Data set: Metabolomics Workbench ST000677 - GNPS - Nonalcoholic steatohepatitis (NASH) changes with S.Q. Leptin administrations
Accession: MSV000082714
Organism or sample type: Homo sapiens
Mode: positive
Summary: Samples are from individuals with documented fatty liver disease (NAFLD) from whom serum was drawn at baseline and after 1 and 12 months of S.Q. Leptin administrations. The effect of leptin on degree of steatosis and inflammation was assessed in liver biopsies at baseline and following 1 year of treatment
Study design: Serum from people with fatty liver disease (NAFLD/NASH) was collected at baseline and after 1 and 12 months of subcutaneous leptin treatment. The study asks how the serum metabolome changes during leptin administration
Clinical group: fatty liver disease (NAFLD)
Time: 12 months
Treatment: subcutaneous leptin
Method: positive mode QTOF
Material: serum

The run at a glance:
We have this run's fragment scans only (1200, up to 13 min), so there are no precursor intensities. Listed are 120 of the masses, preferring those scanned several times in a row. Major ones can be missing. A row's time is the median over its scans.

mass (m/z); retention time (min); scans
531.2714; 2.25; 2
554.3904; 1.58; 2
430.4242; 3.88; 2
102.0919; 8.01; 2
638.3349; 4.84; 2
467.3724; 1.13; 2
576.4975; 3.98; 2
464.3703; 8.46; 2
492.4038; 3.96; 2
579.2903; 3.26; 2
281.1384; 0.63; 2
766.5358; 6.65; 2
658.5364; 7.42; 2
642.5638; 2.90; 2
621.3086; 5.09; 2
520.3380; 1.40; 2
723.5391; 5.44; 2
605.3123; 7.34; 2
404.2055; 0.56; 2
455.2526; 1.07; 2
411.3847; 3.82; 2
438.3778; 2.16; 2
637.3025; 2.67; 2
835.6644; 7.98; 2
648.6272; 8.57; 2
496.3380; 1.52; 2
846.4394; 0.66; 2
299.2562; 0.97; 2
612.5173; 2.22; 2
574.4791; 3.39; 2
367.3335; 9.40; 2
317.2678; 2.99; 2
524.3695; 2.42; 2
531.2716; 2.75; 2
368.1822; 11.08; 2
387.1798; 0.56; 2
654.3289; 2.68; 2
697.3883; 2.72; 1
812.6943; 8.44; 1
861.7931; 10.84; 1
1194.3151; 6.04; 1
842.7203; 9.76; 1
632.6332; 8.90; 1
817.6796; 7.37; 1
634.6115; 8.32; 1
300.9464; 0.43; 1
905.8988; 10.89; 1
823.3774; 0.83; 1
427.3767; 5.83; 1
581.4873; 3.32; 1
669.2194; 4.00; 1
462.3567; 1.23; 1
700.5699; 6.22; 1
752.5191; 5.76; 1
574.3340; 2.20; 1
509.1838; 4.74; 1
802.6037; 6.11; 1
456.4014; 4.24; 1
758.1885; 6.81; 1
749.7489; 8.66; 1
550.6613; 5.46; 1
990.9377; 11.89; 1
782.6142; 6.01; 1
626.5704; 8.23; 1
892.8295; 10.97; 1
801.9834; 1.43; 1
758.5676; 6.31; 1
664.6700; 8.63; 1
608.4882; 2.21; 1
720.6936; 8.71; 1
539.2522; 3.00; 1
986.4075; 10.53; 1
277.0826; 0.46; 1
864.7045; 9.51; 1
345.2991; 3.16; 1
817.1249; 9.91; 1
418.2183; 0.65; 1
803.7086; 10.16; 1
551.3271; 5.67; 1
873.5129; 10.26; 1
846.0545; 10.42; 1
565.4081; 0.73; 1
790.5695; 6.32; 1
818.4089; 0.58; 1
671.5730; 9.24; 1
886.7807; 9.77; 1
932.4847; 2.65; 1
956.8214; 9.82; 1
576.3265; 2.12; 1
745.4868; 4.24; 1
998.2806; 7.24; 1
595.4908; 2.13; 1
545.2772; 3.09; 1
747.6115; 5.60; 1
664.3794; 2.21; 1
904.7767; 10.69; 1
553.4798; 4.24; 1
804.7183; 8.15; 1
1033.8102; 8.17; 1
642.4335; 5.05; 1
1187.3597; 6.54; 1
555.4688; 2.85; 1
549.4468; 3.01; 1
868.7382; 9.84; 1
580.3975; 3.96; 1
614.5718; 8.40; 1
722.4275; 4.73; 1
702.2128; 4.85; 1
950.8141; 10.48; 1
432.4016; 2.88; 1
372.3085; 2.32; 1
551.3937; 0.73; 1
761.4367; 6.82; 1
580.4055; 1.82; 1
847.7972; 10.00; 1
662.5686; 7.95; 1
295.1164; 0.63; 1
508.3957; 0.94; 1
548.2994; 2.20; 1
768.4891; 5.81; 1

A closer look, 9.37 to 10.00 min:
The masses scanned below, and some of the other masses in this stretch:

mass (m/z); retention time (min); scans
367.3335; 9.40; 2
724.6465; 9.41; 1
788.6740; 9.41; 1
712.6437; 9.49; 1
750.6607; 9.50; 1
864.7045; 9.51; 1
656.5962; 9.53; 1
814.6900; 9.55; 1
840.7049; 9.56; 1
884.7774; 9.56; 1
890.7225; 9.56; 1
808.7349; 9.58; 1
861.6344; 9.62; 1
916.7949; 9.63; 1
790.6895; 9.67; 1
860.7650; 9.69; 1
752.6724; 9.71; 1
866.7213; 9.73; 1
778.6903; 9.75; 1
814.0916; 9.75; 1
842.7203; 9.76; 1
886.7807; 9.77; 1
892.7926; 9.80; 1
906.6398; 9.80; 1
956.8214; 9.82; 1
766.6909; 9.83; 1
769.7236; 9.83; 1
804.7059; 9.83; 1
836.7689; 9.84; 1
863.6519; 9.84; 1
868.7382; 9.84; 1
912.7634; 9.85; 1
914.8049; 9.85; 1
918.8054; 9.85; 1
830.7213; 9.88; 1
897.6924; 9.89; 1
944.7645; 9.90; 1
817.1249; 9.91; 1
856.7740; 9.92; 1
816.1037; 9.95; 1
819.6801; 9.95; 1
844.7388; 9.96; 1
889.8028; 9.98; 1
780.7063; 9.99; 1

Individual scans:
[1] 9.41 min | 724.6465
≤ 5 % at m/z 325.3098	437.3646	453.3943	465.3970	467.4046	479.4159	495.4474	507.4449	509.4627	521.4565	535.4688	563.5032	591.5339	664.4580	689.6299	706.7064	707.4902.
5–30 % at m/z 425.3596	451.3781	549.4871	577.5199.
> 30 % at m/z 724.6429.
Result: Level 3: TG 41:1 | C44H82O6 | [M+NH4]+. Only the total of carbons and double bonds is known.
Peak formulas, by exact mass:
- 724.6429 C44H86NO6+ precursor
- 591.5339 C38H71O4+
- 577.5199 C37H69O4+
- 563.5032 C36H67O4+
- 549.4871 C35H65O4+
- 535.4688 C34H63O4+
- 521.4565 C33H61O4+
- 453.3943 C28H53O4+
- 451.3781 C28H51O4+
- 437.3646 C27H49O4+
- 425.3596 C26H49O4+
- 325.3098 C21H41O2+

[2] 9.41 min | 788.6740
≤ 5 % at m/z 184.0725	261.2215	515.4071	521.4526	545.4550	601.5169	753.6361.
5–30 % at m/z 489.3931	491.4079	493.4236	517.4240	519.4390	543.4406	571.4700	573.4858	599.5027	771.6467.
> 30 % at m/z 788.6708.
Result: triacylglycerol; TG 46:4; C49H86O6; [M+NH4]+. Only the total of carbons and double bonds is known.
Peak formulas, by exact mass:
- 788.6708 C49H90NO6+ precursor
- 771.6467 C49H87O6+ loss of NH3
- 753.6361 C49H85O5+ loss of H2O + NH3
- 601.5169 C39H69O4+
- 599.5027 C39H67O4+
- 573.4858 C37H65O4+
- 571.4700 C37H63O4+
- 545.4550 C35H61O4+
- 543.4406 C35H59O4+
- 521.4526 C33H61O4+
- 519.4390 C33H59O4+
- 517.4240 C33H57O4+
- 515.4071 C33H55O4+
- 493.4236 C31H57O4+
- 491.4079 C31H55O4+
- 489.3931 C31H53O4+
- 261.2215 C18H29O+

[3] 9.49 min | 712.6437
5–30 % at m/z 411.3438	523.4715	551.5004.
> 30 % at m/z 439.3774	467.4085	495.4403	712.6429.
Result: triacylglycerol; TG 40:0; C43H82O6; [M+NH4]+.
Peak formulas, by exact mass:
- 712.6429 C43H86NO6+ precursor
- 551.5004 C35H67O4+
- 523.4715 C33H63O4+
- 495.4403 C31H59O4+
- 467.4085 C29H55O4+
- 439.3774 C27H51O4+
- 411.3438 C25H47O4+

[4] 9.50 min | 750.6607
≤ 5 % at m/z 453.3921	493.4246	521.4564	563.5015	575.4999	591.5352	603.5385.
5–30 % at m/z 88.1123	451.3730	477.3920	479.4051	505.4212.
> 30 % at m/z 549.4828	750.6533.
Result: The ion is C46H88NO6+. Confidence 0.93. Likely class: Glycerolipids. This scan alone may not settle the call.
Peak formulas, by exact mass:
- 750.6533 C46H88NO6+ precursor
- 591.5352 C38H71O4+
- 575.4999 C37H67O4+
- 563.5015 C36H67O4+
- 549.4828 C35H65O4+
- 521.4564 C33H61O4+
- 505.4212 C32H57O4+
- 493.4246 C31H57O4+
- 479.4051 C30H55O4+
- 477.3920 C30H53O4+
- 453.3921 C28H53O4+

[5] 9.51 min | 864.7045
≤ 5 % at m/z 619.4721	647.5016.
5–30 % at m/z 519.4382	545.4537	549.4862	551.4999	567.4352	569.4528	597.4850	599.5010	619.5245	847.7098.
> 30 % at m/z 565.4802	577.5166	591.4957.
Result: Tentative composition C55H94NO6+.
Peak formulas, by exact mass:
- 647.5016 C43H67O4+
- 619.5245 C39H71O5+
- 619.4721 C41H63O4+
- 599.5010 C39H67O4+
- 597.4850 C39H65O4+
- 591.4957 C37H67O5+
- 577.5166 C37H69O4+
- 569.4528 C37H61O4+
- 565.4802 C35H65O5+
- 551.4999 C35H67O4+
- 549.4862 C35H65O4+
- 545.4537 C35H61O4+
- 519.4382 C33H59O4+

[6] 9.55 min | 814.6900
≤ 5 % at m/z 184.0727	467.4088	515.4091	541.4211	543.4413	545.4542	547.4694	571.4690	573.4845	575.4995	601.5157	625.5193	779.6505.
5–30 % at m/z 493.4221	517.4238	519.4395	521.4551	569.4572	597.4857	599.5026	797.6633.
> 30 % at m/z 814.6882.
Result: Level 3: TG 48:5 | C51H88O6 | [M+NH4]+.
Peak formulas, by exact mass:
- 814.6882 C51H92NO6+ precursor
- 797.6633 C51H89O6+ loss of NH3
- 779.6505 C51H87O5+ loss of H2O + NH3
- 625.5193 C41H69O4+
- 601.5157 C39H69O4+
- 599.5026 C39H67O4+
- 597.4857 C39H65O4+
- 575.4995 C37H67O4+
- 573.4845 C37H65O4+
- 571.4690 C37H63O4+
- 569.4572 C37H61O4+
- 547.4694 C35H63O4+
- 545.4542 C35H61O4+
- 543.4413 C35H59O4+
- 541.4211 C35H57O4+
- 521.4551 C33H61O4+
- 519.4395 C33H59O4+
- 517.4238 C33H57O4+
- 515.4091 C33H55O4+
- 493.4221 C31H57O4+
- 467.4088 C29H55O4+

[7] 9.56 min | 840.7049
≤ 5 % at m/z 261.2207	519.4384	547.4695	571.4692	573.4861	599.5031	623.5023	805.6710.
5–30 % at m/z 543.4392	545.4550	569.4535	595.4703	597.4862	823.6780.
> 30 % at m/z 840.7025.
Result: Level 3: TG 50:6 | C53H90O6 | [M+NH4]+.
Peak formulas, by exact mass:
- 840.7025 C53H94NO6+ precursor
- 823.6780 C53H91O6+ loss of NH3
- 805.6710 C53H89O5+ loss of H2O + NH3
- 623.5023 C41H67O4+
- 599.5031 C39H67O4+
- 597.4862 C39H65O4+
- 595.4703 C39H63O4+
- 573.4861 C37H65O4+
- 571.4692 C37H63O4+
- 569.4535 C37H61O4+
- 547.4695 C35H63O4+
- 545.4550 C35H61O4+
- 543.4392 C35H59O4+
- 519.4384 C33H59O4+
- 261.2207 C18H29O+

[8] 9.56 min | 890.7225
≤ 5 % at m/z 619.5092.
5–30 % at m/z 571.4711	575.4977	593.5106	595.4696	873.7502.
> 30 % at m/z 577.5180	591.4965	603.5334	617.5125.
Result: Tentative composition C57H96NO6+.
Peak formulas, by exact mass:
- 619.5092 C42H67O3+
- 617.5125 C39H69O5+
- 603.5334 C39H71O4+
- 595.4696 C39H63O4+
- 593.5106 C37H69O5+
- 591.4965 C37H67O5+
- 577.5180 C37H69O4+
- 571.4711 C37H63O4+

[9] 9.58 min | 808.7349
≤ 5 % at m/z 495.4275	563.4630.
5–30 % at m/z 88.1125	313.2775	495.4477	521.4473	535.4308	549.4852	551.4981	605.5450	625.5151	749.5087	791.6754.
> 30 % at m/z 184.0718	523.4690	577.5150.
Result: Precursor ion composition C50H98NO6+; no structure assigned.
Peak formulas, by exact mass:
- 605.5450 C39H73O4+
- 577.5150 C37H69O4+
- 549.4852 C35H65O4+
- 523.4690 C33H63O4+
- 88.1125 C5H14N+

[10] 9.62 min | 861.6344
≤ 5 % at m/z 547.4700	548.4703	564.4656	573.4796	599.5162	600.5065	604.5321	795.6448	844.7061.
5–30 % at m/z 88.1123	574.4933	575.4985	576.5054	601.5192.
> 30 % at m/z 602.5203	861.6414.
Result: Comes out with scan 7, and the two masses fit one molecule, C53H90O6, as [M+NH4]+ there and [M+K]+ here. The ion is then C53H90KO6+.
Peak formulas, by exact mass:
- 861.6414 C53H90KO6+ precursor
- 602.5203 C41H71K+•
- 601.5192 C39H69O4+
- 576.5054 C39H69K+•
- 575.4985 C37H67O4+
- 574.4933 C37H66O4+•
- 573.4796 C39H66K+
- 547.4700 C35H63O4+

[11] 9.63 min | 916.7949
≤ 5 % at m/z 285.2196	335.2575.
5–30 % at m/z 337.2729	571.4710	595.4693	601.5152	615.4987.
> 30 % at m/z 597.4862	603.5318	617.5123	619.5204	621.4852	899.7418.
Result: Likely formula C57H102O7 ([M+NH4]+, ion C57H106NO7+).

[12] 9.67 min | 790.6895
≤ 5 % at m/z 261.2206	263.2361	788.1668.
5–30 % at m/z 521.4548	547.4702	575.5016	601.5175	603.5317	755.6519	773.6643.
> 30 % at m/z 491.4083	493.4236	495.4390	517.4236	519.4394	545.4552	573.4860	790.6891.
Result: triacylglycerol; TG 46:3; C49H88O6; [M+NH4]+.
Peak formulas, by exact mass:
- 790.6891 C49H92NO6+ precursor
- 773.6643 C49H89O6+ loss of NH3
- 755.6519 C49H87O5+ loss of H2O + NH3
- 603.5317 C39H71O4+
- 601.5175 C39H69O4+
- 575.5016 C37H67O4+
- 573.4860 C37H65O4+
- 547.4702 C35H63O4+
- 545.4552 C35H61O4+
- 521.4548 C33H61O4+
- 519.4394 C33H59O4+
- 517.4236 C33H57O4+
- 495.4390 C31H59O4+
- 493.4236 C31H57O4+
- 491.4083 C31H55O4+
- 263.2361 C18H31O+
- 261.2206 C18H29O+

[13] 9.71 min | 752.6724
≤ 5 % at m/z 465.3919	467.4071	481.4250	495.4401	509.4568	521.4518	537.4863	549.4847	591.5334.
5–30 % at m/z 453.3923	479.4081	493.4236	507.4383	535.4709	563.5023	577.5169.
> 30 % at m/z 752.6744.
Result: Level 3: TG 43:1 | C46H86O6 | [M+NH4]+. Only the total of carbons and double bonds is known.
Peak formulas, by exact mass:
- 752.6744 C46H90NO6+ precursor
- 591.5334 C38H71O4+
- 577.5169 C37H69O4+
- 563.5023 C36H67O4+
- 549.4847 C35H65O4+
- 537.4863 C34H65O4+
- 535.4709 C34H63O4+
- 521.4518 C33H61O4+
- 509.4568 C32H61O4+
- 507.4383 C32H59O4+
- 495.4401 C31H59O4+
- 493.4236 C31H57O4+
- 481.4250 C30H57O4+
- 479.4081 C30H55O4+
- 467.4071 C29H55O4+
- 465.3919 C29H53O4+
- 453.3923 C28H53O4+

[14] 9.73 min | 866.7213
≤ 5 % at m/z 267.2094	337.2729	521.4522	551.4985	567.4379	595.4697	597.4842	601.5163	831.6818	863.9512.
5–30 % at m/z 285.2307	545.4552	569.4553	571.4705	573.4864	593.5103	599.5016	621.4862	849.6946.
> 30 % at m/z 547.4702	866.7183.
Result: Level 3: TG 52:7 | C55H92O6 | [M+NH4]+. Only the total of carbons and double bonds is known.
Peak formulas, by exact mass:
- 866.7183 C55H96NO6+ precursor
- 849.6946 C55H93O6+ loss of NH3
- 831.6818 C55H91O5+ loss of H2O + NH3
- 621.4862 C41H65O4+
- 601.5163 C39H69O4+
- 599.5016 C39H67O4+
- 597.4842 C39H65O4+
- 595.4697 C39H63O4+
- 593.5103 C37H69O5+
- 573.4864 C37H65O4+
- 571.4705 C37H63O4+
- 569.4553 C37H61O4+
- 567.4379 C37H59O4+
- 551.4985 C35H67O4+
- 547.4702 C35H63O4+
- 545.4552 C35H61O4+
- 521.4522 C33H61O4+
- 337.2729 C21H37O3+
- 267.2094 C20H27+

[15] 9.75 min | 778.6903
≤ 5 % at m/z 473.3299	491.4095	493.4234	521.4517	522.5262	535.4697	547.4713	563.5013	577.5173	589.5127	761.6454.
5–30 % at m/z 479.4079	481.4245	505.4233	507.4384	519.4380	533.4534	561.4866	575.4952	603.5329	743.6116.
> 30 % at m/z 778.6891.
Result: [M+NH4]+ of TG 45:2, C48H88O6 (rule-based lipid annotation). Sum composition; the individual chains are not resolved.
Peak formulas, by exact mass:
- 778.6891 C48H92NO6+ precursor
- 603.5329 C39H71O4+
- 577.5173 C37H69O4+
- 563.5013 C36H67O4+
- 561.4866 C36H65O4+
- 547.4713 C35H63O4+
- 535.4697 C34H63O4+
- 533.4534 C34H61O4+
- 522.5262 C34H68NO2+
- 521.4517 C33H61O4+
- 519.4380 C33H59O4+
- 507.4384 C32H59O4+
- 505.4233 C32H57O4+
- 493.4234 C31H57O4+
- 491.4095 C31H55O4+
- 481.4245 C30H57O4+
- 479.4079 C30H55O4+

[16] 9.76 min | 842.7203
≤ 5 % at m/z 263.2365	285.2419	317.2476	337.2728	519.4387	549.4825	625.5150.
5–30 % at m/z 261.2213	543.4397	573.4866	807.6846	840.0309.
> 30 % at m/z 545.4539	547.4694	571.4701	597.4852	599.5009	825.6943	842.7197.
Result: Lipid: TG 50:5 (C53H92O6, [M+NH4]+). Sum composition; the individual chains are not resolved.
Peak formulas, by exact mass:
- 842.7197 C53H96NO6+ precursor
- 825.6943 C53H93O6+ loss of NH3
- 807.6846 C53H91O5+ loss of H2O + NH3
- 625.5150 C41H69O4+
- 599.5009 C39H67O4+
- 597.4852 C39H65O4+
- 573.4866 C37H65O4+
- 571.4701 C37H63O4+
- 547.4694 C35H63O4+
- 545.4539 C35H61O4+
- 543.4397 C35H59O4+
- 519.4387 C33H59O4+
- 337.2728 C21H37O3+
- 317.2476 C21H33O2+
- 285.2419 C17H33O3+
- 263.2365 C18H31O+
- 261.2213 C18H29O+

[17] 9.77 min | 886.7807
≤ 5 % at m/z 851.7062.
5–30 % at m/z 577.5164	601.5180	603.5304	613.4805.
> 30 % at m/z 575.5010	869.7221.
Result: [M+NH4]+ of TG 53:4, C56H100O6 (rule-based lipid annotation).
Peak formulas, by exact mass:
- 603.5304 C39H71O4+
- 601.5180 C39H69O4+
- 577.5164 C37H69O4+
- 575.5010 C37H67O4+

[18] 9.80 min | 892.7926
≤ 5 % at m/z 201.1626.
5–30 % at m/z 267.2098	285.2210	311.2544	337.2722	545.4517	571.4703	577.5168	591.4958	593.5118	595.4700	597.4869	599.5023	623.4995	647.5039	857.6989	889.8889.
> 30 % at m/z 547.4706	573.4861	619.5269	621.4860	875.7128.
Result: Tentative composition C55H106NO7+.

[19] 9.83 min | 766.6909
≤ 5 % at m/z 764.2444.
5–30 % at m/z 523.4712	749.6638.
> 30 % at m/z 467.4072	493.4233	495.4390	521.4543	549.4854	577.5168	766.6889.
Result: [M+NH4]+ of TG 44:1, C47H88O6 (rule-based lipid annotation).
Peak formulas, by exact mass:
- 766.6889 C47H92NO6+ precursor
- 749.6638 C47H89O6+ loss of NH3
- 577.5168 C37H69O4+
- 549.4854 C35H65O4+
- 523.4712 C33H63O4+
- 521.4543 C33H61O4+
- 495.4390 C31H59O4+
- 493.4233 C31H57O4+
- 467.4072 C29H55O4+

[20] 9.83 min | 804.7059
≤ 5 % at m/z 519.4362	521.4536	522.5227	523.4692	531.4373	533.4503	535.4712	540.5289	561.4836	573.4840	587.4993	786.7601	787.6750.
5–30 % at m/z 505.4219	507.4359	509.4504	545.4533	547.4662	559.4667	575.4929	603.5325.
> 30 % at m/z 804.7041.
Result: The ion is C50H94NO6+. Confidence 0.98. Likely class: Glycerolipids.
Peak formulas, by exact mass:
- 804.7041 C50H94NO6+ precursor
- 787.6750 C50H91O6+ loss of NH3
- 603.5325 C39H71O4+
- 587.4993 C38H67O4+
- 575.4929 C36H65NO4+•
- 573.4840 C37H65O4+
- 561.4836 C36H65O4+
- 545.4533 C35H61O4+
- 540.5289 C38H68O+•
- 535.4712 C34H63O4+
- 531.4373 C34H59O4+
- 523.4692 C33H63O4+
- 522.5227 C34H68NO2+
- 521.4536 C33H61O4+
- 519.4362 C33H59O4+
- 505.4219 C32H57O4+

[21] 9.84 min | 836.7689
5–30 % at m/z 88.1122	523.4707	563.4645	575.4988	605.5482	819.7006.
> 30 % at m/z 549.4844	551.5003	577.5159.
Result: The ion is C52H102NO6+. Confidence 0.99.
Peak formulas, by exact mass:
- 605.5482 C39H73O4+
- 577.5159 C37H69O4+
- 551.5003 C35H67O4+
- 549.4844 C35H65O4+
- 523.4707 C33H63O4+

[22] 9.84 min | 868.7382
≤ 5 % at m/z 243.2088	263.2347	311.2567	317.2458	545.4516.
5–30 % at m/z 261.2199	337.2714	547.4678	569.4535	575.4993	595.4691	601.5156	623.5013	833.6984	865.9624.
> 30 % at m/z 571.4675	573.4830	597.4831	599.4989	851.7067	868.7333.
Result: Level 3: TG 52:6 | C55H94O6 | [M+NH4]+.
Peak formulas, by exact mass:
- 868.7333 C55H98NO6+ precursor
- 851.7067 C55H95O6+ loss of NH3
- 833.6984 C55H93O5+ loss of H2O + NH3
- 623.5013 C41H67O4+
- 601.5156 C39H69O4+
- 599.4989 C39H67O4+
- 597.4831 C39H65O4+
- 595.4691 C39H63O4+
- 575.4993 C37H67O4+
- 573.4830 C37H65O4+
- 571.4675 C37H63O4+
- 569.4535 C37H61O4+
- 547.4678 C35H63O4+
- 545.4516 C35H61O4+
- 337.2714 C21H37O3+
- 317.2458 C21H33O2+
- 311.2567 C19H35O3+
- 263.2347 C18H31O+
- 261.2199 C18H29O+
- 243.2088 C18H27+

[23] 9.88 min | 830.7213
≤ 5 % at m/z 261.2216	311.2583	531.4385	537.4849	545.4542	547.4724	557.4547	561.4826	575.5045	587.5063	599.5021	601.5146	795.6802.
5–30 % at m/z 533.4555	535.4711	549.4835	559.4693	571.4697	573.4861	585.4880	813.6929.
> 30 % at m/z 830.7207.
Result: Level 3: TG 49:4 | C52H92O6 | [M+NH4]+. Sum composition; the individual chains are not resolved.
Peak formulas, by exact mass:
- 830.7207 C52H96NO6+ precursor
- 813.6929 C52H93O6+ loss of NH3
- 795.6802 C52H91O5+ loss of H2O + NH3
- 601.5146 C39H69O4+
- 599.5021 C39H67O4+
- 585.4880 C38H65O4+
- 575.5045 C37H67O4+
- 573.4861 C37H65O4+
- 571.4697 C37H63O4+
- 561.4826 C36H65O4+
- 559.4693 C36H63O4+
- 557.4547 C36H61O4+
- 549.4835 C35H65O4+
- 547.4724 C35H63O4+
- 545.4542 C35H61O4+
- 537.4849 C34H65O4+
- 535.4711 C34H63O4+
- 533.4555 C34H61O4+
- 531.4385 C34H59O4+
- 311.2583 C19H35O3+
- 261.2216 C18H29O+

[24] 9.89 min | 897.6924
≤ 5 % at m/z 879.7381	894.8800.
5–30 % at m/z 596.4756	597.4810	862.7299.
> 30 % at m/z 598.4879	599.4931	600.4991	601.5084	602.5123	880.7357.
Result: Tentative composition C57H94NaO6+. Another ion of the same compound would help confirm this.

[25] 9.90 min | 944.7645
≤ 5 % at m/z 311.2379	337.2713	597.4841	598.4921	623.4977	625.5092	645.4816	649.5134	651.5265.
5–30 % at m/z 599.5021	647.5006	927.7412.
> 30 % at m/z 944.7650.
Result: Lipid: TG 58:10 (C61H98O6, [M+NH4]+).
Peak formulas, by exact mass:
- 944.7650 C61H102NO6+ precursor
- 927.7412 C61H99O6+ loss of NH3
- 649.5134 C43H69O4+
- 647.5006 C43H67O4+
- 625.5092 C40H67NO4+•
- 623.4977 C41H67O4+
- 599.5021 C39H67O4+
- 597.4841 C39H65O4+
- 337.2713 C21H37O3+
- 311.2379 C22H31O+

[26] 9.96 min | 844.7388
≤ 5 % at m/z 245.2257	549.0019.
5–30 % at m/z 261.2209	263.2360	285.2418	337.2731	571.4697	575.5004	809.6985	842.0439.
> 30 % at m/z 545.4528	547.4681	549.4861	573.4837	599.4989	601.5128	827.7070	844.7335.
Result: [M+NH4]+ of TG 50:4, C53H94O6 (rule-based lipid annotation).
Peak formulas, by exact mass:
- 844.7335 C53H98NO6+ precursor
- 827.7070 C53H95O6+ loss of NH3
- 809.6985 C53H93O5+ loss of H2O + NH3
- 599.4989 C39H67O4+
- 575.5004 C37H67O4+
- 573.4837 C37H65O4+
- 571.4697 C37H63O4+
- 549.4861 C35H65O4+
- 547.4681 C35H63O4+
- 545.4528 C35H61O4+
- 337.2731 C21H37O3+
- 285.2418 C17H33O3+
- 263.2360 C18H31O+
- 261.2209 C18H29O+
- 245.2257 C18H29+

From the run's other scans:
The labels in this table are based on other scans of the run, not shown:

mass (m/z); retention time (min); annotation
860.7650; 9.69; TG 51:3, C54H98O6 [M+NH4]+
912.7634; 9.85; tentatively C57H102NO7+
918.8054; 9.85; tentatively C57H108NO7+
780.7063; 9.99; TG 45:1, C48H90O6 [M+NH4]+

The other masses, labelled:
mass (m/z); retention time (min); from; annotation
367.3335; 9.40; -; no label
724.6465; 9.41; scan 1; TG 41:1, C44H82O6 [M+NH4]+
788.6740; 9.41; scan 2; TG 46:4, C49H86O6 [M+NH4]+
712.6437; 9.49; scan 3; TG 40:0, C43H82O6 [M+NH4]+
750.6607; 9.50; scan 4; probably C46H88NO6+
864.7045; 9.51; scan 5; tentatively C55H94NO6+
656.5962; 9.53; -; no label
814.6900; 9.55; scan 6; TG 48:5, C51H88O6 [M+NH4]+
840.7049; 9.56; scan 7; TG 50:6, C53H90O6 [M+NH4]+
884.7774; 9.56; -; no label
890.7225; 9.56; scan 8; tentatively C57H96NO6+
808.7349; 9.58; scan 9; C50H98NO6+
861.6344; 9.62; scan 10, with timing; probably [M+K]+ of the molecule that gives 840.7049 (TG 50:6)
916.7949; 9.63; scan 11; probably C57H102O7 [M+NH4]+
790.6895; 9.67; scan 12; TG 46:3, C49H88O6 [M+NH4]+
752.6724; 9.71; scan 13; TG 43:1, C46H86O6 [M+NH4]+
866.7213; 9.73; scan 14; TG 52:7, C55H92O6 [M+NH4]+
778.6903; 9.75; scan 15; TG 45:2, C48H88O6 [M+NH4]+
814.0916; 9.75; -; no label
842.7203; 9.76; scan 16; TG 50:5, C53H92O6 [M+NH4]+
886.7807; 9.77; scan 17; TG 53:4, C56H100O6 [M+NH4]+
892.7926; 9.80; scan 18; tentatively C55H106NO7+
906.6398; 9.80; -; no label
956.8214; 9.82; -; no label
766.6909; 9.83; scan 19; TG 44:1, C47H88O6 [M+NH4]+
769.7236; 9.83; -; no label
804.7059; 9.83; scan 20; C50H94NO6+
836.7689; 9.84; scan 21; C52H102NO6+
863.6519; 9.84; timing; probably [M+K]+ of the molecule that gives 842.7203 (TG 50:5)
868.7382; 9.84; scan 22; TG 52:6, C55H94O6 [M+NH4]+
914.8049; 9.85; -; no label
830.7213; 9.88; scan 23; TG 49:4, C52H92O6 [M+NH4]+
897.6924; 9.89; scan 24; tentatively C57H94NaO6+
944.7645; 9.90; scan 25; TG 58:10, C61H98O6 [M+NH4]+
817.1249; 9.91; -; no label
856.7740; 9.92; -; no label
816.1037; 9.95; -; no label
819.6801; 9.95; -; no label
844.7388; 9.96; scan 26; TG 50:4, C53H94O6 [M+NH4]+
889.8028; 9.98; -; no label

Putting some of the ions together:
- At 9.56 min, 2 masses probably come from one molecule, TG 50:6 (C53H90O6): 840.7049 [M+NH4]+ and 861.6344 [M+K]+.
- At 9.76 min, 2 masses probably come from one molecule, TG 50:5 (C53H92O6): 842.7203 [M+NH4]+ and 863.6519 [M+K]+.